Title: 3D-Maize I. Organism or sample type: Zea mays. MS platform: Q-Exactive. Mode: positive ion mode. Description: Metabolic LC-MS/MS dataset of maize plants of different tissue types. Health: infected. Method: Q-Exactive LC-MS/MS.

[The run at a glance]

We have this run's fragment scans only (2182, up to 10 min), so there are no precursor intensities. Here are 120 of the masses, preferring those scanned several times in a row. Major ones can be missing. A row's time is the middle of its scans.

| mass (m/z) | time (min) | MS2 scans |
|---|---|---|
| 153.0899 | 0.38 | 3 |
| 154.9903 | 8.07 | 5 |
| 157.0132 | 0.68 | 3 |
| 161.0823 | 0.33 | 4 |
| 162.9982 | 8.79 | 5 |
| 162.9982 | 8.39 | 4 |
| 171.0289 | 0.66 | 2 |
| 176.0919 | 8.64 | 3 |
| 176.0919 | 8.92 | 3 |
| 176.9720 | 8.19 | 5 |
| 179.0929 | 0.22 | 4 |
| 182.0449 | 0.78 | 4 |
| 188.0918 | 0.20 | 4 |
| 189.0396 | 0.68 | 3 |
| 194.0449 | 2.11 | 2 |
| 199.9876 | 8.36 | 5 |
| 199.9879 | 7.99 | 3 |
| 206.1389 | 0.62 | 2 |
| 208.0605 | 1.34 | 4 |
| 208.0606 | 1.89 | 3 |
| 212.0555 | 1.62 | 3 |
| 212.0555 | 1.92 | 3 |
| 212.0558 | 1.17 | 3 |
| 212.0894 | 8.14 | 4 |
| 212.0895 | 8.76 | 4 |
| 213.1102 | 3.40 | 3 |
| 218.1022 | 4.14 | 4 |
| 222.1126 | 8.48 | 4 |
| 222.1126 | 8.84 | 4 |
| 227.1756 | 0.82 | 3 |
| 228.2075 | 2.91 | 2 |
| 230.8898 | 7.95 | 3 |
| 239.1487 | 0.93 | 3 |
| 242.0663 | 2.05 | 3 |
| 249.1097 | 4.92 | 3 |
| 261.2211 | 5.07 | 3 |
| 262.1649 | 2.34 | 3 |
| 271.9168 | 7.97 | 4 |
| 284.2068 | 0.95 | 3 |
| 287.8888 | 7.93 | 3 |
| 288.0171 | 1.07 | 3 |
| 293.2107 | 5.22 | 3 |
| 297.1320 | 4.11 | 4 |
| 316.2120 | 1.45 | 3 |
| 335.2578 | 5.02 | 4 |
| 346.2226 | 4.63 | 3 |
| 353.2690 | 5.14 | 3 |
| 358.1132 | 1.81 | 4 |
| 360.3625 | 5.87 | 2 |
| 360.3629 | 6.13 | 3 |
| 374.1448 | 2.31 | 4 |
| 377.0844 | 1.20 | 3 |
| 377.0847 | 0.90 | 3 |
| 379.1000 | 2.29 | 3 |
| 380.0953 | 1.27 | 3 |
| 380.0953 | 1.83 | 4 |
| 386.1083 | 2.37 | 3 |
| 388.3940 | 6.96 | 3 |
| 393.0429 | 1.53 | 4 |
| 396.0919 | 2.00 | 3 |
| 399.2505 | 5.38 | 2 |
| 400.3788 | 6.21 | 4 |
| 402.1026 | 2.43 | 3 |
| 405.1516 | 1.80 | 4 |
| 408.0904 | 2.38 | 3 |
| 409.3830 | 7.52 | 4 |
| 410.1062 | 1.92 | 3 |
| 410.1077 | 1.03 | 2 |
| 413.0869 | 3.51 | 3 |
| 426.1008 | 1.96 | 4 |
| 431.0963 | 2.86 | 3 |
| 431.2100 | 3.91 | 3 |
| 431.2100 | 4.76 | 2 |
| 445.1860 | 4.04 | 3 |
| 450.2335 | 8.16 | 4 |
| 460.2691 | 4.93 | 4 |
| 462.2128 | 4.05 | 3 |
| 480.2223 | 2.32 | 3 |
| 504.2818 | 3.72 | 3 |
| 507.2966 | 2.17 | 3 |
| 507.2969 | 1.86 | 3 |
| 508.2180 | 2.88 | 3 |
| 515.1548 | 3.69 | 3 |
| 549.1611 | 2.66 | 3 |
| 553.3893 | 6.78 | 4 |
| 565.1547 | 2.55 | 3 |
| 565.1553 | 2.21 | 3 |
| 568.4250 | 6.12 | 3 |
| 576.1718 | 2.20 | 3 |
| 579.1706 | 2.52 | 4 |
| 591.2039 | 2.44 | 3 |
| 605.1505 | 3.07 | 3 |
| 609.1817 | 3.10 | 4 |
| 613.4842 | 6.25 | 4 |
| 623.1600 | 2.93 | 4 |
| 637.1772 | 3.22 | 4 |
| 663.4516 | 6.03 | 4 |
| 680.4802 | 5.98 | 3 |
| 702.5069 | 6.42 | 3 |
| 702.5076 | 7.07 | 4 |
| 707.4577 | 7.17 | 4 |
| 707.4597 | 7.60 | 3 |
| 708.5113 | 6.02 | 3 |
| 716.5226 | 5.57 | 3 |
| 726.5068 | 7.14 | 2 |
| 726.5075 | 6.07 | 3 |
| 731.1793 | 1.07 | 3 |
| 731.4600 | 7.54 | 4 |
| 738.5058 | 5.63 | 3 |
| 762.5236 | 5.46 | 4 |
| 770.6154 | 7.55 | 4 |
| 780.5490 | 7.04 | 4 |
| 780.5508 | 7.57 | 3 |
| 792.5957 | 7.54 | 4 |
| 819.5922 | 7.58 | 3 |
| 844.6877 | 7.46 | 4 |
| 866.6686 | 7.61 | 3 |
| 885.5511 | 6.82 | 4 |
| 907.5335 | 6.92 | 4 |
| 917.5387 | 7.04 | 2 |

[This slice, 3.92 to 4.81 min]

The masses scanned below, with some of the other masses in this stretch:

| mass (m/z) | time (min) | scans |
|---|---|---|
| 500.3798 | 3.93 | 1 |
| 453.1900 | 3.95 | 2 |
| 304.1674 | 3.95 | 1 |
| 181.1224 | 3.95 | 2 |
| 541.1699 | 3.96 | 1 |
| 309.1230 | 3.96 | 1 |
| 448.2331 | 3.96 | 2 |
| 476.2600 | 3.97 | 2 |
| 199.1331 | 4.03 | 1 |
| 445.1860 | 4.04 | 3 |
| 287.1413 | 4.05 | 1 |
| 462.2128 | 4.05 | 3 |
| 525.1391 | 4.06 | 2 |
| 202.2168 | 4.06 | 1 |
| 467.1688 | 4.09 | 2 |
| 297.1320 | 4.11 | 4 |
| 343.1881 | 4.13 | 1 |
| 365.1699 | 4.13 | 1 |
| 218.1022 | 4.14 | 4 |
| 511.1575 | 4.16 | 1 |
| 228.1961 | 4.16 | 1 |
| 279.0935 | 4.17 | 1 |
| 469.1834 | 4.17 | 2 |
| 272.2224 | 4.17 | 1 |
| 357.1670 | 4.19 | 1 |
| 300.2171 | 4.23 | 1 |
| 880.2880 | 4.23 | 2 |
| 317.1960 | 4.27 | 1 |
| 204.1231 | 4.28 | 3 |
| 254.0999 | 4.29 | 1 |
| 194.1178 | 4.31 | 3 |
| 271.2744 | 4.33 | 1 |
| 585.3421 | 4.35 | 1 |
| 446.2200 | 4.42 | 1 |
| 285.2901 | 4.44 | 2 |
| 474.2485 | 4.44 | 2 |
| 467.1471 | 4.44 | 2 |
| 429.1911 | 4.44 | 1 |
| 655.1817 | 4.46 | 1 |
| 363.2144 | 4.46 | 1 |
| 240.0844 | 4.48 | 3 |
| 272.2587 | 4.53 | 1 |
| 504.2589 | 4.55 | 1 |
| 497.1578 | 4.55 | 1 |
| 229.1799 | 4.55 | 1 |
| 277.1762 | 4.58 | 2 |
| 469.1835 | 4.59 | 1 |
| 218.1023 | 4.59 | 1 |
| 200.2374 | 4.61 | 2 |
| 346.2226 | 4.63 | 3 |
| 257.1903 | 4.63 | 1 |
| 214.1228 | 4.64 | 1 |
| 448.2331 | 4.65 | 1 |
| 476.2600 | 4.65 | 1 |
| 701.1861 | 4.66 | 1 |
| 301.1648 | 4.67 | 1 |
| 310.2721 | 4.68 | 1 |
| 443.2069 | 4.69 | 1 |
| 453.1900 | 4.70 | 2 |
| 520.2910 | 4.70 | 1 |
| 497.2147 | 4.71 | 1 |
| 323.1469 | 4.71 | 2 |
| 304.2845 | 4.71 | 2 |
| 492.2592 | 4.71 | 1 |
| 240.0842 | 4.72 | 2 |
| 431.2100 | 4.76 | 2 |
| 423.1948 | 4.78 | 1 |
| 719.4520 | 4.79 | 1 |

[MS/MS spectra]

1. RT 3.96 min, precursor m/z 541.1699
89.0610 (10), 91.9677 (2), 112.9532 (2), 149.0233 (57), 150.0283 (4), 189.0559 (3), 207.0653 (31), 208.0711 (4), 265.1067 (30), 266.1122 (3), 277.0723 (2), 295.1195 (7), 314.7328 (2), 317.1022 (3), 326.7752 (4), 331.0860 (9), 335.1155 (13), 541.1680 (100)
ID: Likely formula C26H30O11 ([M+Na]+, ion C26H30NaO11+).

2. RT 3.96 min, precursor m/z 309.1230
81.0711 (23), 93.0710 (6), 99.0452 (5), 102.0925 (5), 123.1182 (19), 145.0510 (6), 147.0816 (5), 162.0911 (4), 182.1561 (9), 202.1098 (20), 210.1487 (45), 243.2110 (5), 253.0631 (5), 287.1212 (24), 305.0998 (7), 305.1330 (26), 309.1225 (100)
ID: Composition C14H23NaO4P+; not identified further. This ion alone may not settle the call.

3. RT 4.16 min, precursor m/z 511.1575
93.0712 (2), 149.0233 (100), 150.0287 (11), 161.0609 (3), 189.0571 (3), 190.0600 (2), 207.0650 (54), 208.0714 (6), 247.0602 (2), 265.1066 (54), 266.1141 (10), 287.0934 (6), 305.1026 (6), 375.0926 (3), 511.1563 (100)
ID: Likely formula C25H28O10 ([M+Na]+, ion C25H28NaO10+).
Candidates for C25H28O10 [M+Na]+, with the chance of each: CC(O)COC(=O)c1ccc(C(=O)OCC(C)OC(=O)c2ccc(C(=O)OCC(C)O)cc2)cc1, p=0.25; CC(O)COC(=O)c1ccccc1C(=O)OCC(C)OC(=O)c1ccccc1C(=O)OCC(C)O (in silico), p=0.06; other, p=0.69

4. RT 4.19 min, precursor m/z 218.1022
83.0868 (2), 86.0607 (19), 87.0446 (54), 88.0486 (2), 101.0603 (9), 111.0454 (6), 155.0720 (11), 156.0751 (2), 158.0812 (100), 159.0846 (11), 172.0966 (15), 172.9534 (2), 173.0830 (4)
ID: Likely formula C9H15NO5 ([M+H]+, ion C9H16NO5+). Likely class: Carboxylic acids and derivatives.
Candidates for C9H15NO5 [M+H]+, with the chance of each: 2-[2-acetyloxyethyl(formyl)amino]ethyl acetate, CC(=O)OCCN(C=O)CCOC(C)=O, p=0.11; other, p=0.89

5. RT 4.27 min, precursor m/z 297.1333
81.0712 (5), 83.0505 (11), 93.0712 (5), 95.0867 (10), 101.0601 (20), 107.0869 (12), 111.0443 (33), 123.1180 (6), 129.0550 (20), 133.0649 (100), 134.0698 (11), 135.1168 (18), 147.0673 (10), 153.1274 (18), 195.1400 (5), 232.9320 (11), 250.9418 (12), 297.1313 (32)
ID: Composition C15H21O6+; not identified further.

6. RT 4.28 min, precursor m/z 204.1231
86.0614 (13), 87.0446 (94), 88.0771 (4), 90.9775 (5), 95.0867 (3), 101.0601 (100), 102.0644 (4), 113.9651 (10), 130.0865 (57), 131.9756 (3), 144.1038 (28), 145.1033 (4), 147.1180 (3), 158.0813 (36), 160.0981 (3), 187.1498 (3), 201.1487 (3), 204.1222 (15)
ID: Composition C9H18NO4+; not identified further. Likely class: Carboxylic acids and derivatives.

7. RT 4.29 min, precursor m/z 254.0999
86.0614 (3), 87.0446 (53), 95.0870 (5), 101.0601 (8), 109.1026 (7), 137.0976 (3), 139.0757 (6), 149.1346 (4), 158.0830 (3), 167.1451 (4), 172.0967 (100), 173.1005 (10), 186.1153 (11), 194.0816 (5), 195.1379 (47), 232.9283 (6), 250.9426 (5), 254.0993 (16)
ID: Likely formula C10H17NO5 ([M+Na]+, ion C10H17NNaO5+). Likely class: Carboxylic acids and derivatives. This ion alone may not settle the call.

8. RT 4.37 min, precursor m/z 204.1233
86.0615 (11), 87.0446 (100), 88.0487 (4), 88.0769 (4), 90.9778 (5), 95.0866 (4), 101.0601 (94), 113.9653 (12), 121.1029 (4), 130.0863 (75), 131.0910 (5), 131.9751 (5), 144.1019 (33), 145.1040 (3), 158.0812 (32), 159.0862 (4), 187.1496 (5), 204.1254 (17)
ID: Composition C9H18NO4+; not identified further. Likely class: Carboxylic acids and derivatives.

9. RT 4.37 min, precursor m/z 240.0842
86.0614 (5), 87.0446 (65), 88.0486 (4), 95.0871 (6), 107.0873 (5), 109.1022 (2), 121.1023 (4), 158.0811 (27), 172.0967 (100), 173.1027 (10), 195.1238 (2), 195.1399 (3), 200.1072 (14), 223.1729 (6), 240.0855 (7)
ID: Likely formula C9H15NO5 ([M+Na]+, ion C9H15NNaO5+). Likely class: Carboxylic acids and derivatives. This ion alone may not settle the call.

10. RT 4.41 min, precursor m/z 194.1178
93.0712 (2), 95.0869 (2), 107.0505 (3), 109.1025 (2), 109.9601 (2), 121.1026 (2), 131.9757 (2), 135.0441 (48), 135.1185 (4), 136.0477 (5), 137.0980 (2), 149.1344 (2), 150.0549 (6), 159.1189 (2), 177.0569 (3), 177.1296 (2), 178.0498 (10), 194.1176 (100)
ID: Composition C11H16NO2+; not identified further.

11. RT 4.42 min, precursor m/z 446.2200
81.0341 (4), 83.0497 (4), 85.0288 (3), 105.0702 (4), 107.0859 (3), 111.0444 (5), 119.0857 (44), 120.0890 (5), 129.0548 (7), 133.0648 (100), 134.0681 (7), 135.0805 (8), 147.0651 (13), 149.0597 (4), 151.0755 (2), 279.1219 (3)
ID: Low-mass fragments fit 135.0805 C9H11O+, 129.0548 C6H9O3+, 119.0857 C9H11+. Candidate ion formulas, none certain: C21H36NO7S+, score 0.30.

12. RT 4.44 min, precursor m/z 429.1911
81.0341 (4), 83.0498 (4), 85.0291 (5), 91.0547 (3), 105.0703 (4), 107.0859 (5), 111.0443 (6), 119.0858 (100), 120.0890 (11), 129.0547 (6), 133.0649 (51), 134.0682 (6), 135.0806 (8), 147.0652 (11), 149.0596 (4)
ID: Composition C24H29O7+; not identified further.

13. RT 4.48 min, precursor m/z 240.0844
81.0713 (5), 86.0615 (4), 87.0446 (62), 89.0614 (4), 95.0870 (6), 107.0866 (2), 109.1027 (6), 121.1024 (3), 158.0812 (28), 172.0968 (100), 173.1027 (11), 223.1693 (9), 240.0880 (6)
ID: Likely formula C9H15NO5 ([M+Na]+, ion C9H15NNaO5+). Likely class: Carboxylic acids and derivatives. This ion alone may not settle the call.

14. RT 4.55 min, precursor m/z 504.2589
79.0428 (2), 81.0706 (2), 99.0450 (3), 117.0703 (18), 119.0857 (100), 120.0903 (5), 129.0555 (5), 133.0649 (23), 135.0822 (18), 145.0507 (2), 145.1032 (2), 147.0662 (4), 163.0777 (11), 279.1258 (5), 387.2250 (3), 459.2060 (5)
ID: Low-mass fragments fit 119.0857 C9H11+, 117.0703 C9H9+.

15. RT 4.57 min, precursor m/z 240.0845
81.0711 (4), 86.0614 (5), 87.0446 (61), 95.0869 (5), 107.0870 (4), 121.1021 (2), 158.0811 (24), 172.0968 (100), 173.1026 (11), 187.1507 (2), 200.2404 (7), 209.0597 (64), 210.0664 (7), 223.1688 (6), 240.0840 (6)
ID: Likely formula C9H15NO5 ([M+Na]+, ion C9H15NNaO5+). Likely class: Carboxylic acids and derivatives. This ion alone may not settle the call.

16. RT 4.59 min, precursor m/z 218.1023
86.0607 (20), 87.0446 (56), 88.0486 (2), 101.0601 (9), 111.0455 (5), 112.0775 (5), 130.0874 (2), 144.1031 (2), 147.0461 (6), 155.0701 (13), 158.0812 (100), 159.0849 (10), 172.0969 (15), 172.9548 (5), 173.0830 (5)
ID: Likely formula C9H15NO5 ([M+H]+, ion C9H16NO5+). Likely class: Carboxylic acids and derivatives.
Candidates for C9H15NO5 [M+H]+, with the chance of each: 2-[2-acetyloxyethyl(formyl)amino]ethyl acetate, CC(=O)OCCN(C=O)CCOC(C)=O, p=0.11; other, p=0.89

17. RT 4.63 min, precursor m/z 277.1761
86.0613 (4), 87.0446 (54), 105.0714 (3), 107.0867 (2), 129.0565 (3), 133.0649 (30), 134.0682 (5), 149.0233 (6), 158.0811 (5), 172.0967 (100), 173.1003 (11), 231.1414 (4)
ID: Best ion formula, uncertain: C12H25N2O5+. This scan alone may not settle the call.

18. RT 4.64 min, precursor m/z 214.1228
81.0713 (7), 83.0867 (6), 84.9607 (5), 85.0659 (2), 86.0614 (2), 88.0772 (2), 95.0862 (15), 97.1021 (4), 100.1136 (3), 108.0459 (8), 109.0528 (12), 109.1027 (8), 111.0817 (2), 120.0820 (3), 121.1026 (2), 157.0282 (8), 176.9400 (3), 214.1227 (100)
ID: Likely formula C14H15NO ([M+H]+, ion C14H16NO+).

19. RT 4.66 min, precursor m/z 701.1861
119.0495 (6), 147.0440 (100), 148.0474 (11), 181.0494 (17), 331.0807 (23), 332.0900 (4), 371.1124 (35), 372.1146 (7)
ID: Best ion formula, uncertain: C37H33O14+. This scan alone may not settle the call.

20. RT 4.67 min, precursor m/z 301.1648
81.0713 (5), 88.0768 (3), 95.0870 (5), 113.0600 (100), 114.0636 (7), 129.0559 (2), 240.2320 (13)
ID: Best ion formula, uncertain: C15H25O6+. This ion alone may not settle the call.

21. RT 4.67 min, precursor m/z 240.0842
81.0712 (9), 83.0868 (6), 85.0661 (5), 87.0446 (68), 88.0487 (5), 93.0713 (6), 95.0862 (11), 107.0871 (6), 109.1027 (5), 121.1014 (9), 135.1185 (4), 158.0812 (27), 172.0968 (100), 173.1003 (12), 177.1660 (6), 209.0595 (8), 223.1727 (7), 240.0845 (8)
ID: Likely formula C9H15NO5 ([M+Na]+, ion C9H15NNaO5+). Likely class: Carboxylic acids and derivatives. This ion alone may not settle the call.

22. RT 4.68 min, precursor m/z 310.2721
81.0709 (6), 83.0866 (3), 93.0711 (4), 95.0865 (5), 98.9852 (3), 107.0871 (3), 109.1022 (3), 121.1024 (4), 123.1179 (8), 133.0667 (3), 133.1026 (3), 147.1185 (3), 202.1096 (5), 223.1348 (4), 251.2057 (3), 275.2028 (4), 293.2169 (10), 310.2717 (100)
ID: Best ion formula, uncertain: C17H37NNaO2+. This ion alone may not settle the call.

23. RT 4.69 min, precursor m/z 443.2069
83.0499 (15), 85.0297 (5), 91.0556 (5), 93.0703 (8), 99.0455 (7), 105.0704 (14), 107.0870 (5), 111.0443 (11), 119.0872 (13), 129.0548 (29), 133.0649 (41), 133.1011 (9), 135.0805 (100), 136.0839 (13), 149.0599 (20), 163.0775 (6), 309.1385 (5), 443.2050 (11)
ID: Best ion formula, uncertain: C25H31O7+.

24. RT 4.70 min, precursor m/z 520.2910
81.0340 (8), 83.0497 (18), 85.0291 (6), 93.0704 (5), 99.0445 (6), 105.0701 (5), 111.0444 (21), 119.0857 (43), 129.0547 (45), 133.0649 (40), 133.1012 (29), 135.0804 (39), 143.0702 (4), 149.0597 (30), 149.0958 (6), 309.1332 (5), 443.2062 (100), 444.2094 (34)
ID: Likely formula C28H38O8 ([M+NH4]+, ion C28H42NO8+).

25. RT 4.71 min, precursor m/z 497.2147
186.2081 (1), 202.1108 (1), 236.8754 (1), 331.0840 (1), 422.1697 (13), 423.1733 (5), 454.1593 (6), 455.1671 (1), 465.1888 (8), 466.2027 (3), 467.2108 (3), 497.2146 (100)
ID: Mass differences fit CH4O to 465.1888. Likely formula C26H34O8 ([M+Na]+, ion C26H34NaO8+).

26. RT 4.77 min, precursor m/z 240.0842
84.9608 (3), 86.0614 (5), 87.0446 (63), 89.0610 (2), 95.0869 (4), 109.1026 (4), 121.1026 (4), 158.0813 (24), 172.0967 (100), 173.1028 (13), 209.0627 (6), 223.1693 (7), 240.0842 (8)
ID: Likely formula C9H15NO5 ([M+Na]+, ion C9H15NNaO5+). Likely class: Carboxylic acids and derivatives. This ion alone may not settle the call.

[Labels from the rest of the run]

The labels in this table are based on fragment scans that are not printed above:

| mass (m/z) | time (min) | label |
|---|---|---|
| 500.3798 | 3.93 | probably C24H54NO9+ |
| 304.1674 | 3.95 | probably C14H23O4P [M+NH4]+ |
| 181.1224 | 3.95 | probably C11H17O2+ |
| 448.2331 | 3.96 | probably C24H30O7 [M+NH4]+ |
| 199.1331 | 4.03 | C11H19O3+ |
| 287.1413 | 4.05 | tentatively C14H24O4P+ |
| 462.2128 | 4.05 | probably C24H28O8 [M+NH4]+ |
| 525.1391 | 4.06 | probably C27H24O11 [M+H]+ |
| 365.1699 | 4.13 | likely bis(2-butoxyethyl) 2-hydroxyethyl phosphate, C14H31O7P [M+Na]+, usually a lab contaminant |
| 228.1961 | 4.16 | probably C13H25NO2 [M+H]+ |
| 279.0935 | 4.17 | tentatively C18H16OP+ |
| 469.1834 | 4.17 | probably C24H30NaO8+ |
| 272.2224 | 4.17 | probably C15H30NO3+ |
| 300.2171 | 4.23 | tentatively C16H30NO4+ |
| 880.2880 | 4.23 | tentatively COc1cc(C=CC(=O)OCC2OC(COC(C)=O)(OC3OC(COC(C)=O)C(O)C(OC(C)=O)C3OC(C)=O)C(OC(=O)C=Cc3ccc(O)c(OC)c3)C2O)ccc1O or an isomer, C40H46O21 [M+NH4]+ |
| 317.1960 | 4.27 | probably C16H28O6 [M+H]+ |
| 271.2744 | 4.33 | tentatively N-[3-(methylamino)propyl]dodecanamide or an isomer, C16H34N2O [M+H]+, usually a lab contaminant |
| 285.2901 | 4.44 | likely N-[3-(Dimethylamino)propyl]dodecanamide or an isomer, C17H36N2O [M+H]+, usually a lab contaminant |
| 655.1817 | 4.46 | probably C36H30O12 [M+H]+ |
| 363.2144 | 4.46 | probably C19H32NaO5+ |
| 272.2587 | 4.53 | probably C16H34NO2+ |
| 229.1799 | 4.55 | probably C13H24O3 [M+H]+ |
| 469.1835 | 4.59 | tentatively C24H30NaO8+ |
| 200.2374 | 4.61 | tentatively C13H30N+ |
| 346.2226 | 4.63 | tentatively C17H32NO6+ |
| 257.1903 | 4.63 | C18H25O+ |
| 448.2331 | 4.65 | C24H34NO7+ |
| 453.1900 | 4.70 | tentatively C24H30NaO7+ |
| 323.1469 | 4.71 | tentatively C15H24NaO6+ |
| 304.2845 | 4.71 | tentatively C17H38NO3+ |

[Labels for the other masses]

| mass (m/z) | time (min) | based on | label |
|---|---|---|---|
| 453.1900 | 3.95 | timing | probably [M+Na]+ of the molecule that gives 448.2331 (C24H30O7) |
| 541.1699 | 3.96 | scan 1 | probably C26H30O11 [M+Na]+ |
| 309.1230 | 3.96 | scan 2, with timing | probably [M+Na]+ of the molecule that gives 304.1674 (C14H23O4P) |
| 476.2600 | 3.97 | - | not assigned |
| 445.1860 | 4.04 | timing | probably [M+H]+ of the molecule that gives 462.2128 (C24H28O8) |
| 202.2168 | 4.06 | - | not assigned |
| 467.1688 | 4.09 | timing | probably [M+Na]+ of the molecule that gives 462.2128 (C24H28O8) |
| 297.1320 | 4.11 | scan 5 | C15H21O6+ |
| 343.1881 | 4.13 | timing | probably [M+H]+ of the molecule that gives 365.1699 (likely bis(2-butoxyethyl) 2-hydroxyethyl phosphate), usually a lab contaminant |
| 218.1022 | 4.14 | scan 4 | probably C9H15NO5 [M+H]+ |
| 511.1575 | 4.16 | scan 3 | probably C25H28O10 [M+Na]+ |
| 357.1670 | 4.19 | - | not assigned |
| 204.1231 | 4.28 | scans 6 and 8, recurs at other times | C9H18NO4+ (perhaps background, or a peak's tail) |
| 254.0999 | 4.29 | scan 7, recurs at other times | probably C10H17NO5 [M+Na]+ (perhaps background, or a peak's tail) |
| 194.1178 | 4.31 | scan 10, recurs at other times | C11H16NO2+ (perhaps background, or a peak's tail) |
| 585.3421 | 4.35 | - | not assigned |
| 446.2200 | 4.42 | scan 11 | not assigned |
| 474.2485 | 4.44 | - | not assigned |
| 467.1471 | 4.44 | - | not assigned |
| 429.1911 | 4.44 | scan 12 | C24H29O7+ |
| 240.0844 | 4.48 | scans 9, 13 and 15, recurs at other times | probably C9H15NO5 [M+Na]+ (perhaps background, or a peak's tail) |
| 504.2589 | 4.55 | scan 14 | not assigned |
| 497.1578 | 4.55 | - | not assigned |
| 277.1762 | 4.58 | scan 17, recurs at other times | tentatively C12H25N2O5+ (perhaps background, or a peak's tail) |
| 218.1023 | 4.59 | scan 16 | probably C9H15NO5 [M+H]+ |
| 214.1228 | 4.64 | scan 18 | probably C14H15NO [M+H]+ |
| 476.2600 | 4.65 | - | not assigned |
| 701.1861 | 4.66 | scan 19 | tentatively C37H33O14+ |
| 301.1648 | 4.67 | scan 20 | tentatively C15H25O6+ |
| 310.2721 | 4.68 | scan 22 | tentatively C17H37NNaO2+ |
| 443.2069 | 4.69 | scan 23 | tentatively C25H31O7+ |
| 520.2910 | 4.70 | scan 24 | probably C28H38O8 [M+NH4]+ |
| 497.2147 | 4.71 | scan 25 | probably C26H34O8 [M+Na]+ |
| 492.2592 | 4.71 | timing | probably [M+NH4]+ of the molecule that gives 497.2147 (C26H34O8) |
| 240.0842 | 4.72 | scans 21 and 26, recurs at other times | probably C9H15NO5 [M+Na]+ (perhaps background, or a peak's tail) |
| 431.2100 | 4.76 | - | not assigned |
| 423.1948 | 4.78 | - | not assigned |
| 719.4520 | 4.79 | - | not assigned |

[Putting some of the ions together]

- At 3.95 min, 2 masses probably come from one molecule, C14H23O4P: 304.1674 [M+NH4]+ and 309.1230 [M+Na]+.
- At 3.96 min, 2 masses probably come from one molecule, C24H30O7: 448.2331 [M+NH4]+ and 453.1900 [M+Na]+.
- At 4.05 min, 3 masses probably come from one molecule, C24H28O8: 462.2128 [M+NH4]+, 445.1860 [M+H]+ and 467.1688 [M+Na]+.
- At 4.13 min, 2 masses probably come from one molecule, likely bis(2-butoxyethyl) 2-hydroxyethyl phosphate (C14H31O7P), usually a lab contaminant: 365.1699 [M+Na]+ and 343.1881 [M+H]+.
- At 4.71 min, 2 masses probably come from one molecule, C26H34O8: 497.2147 [M+Na]+ and 492.2592 [M+NH4]+.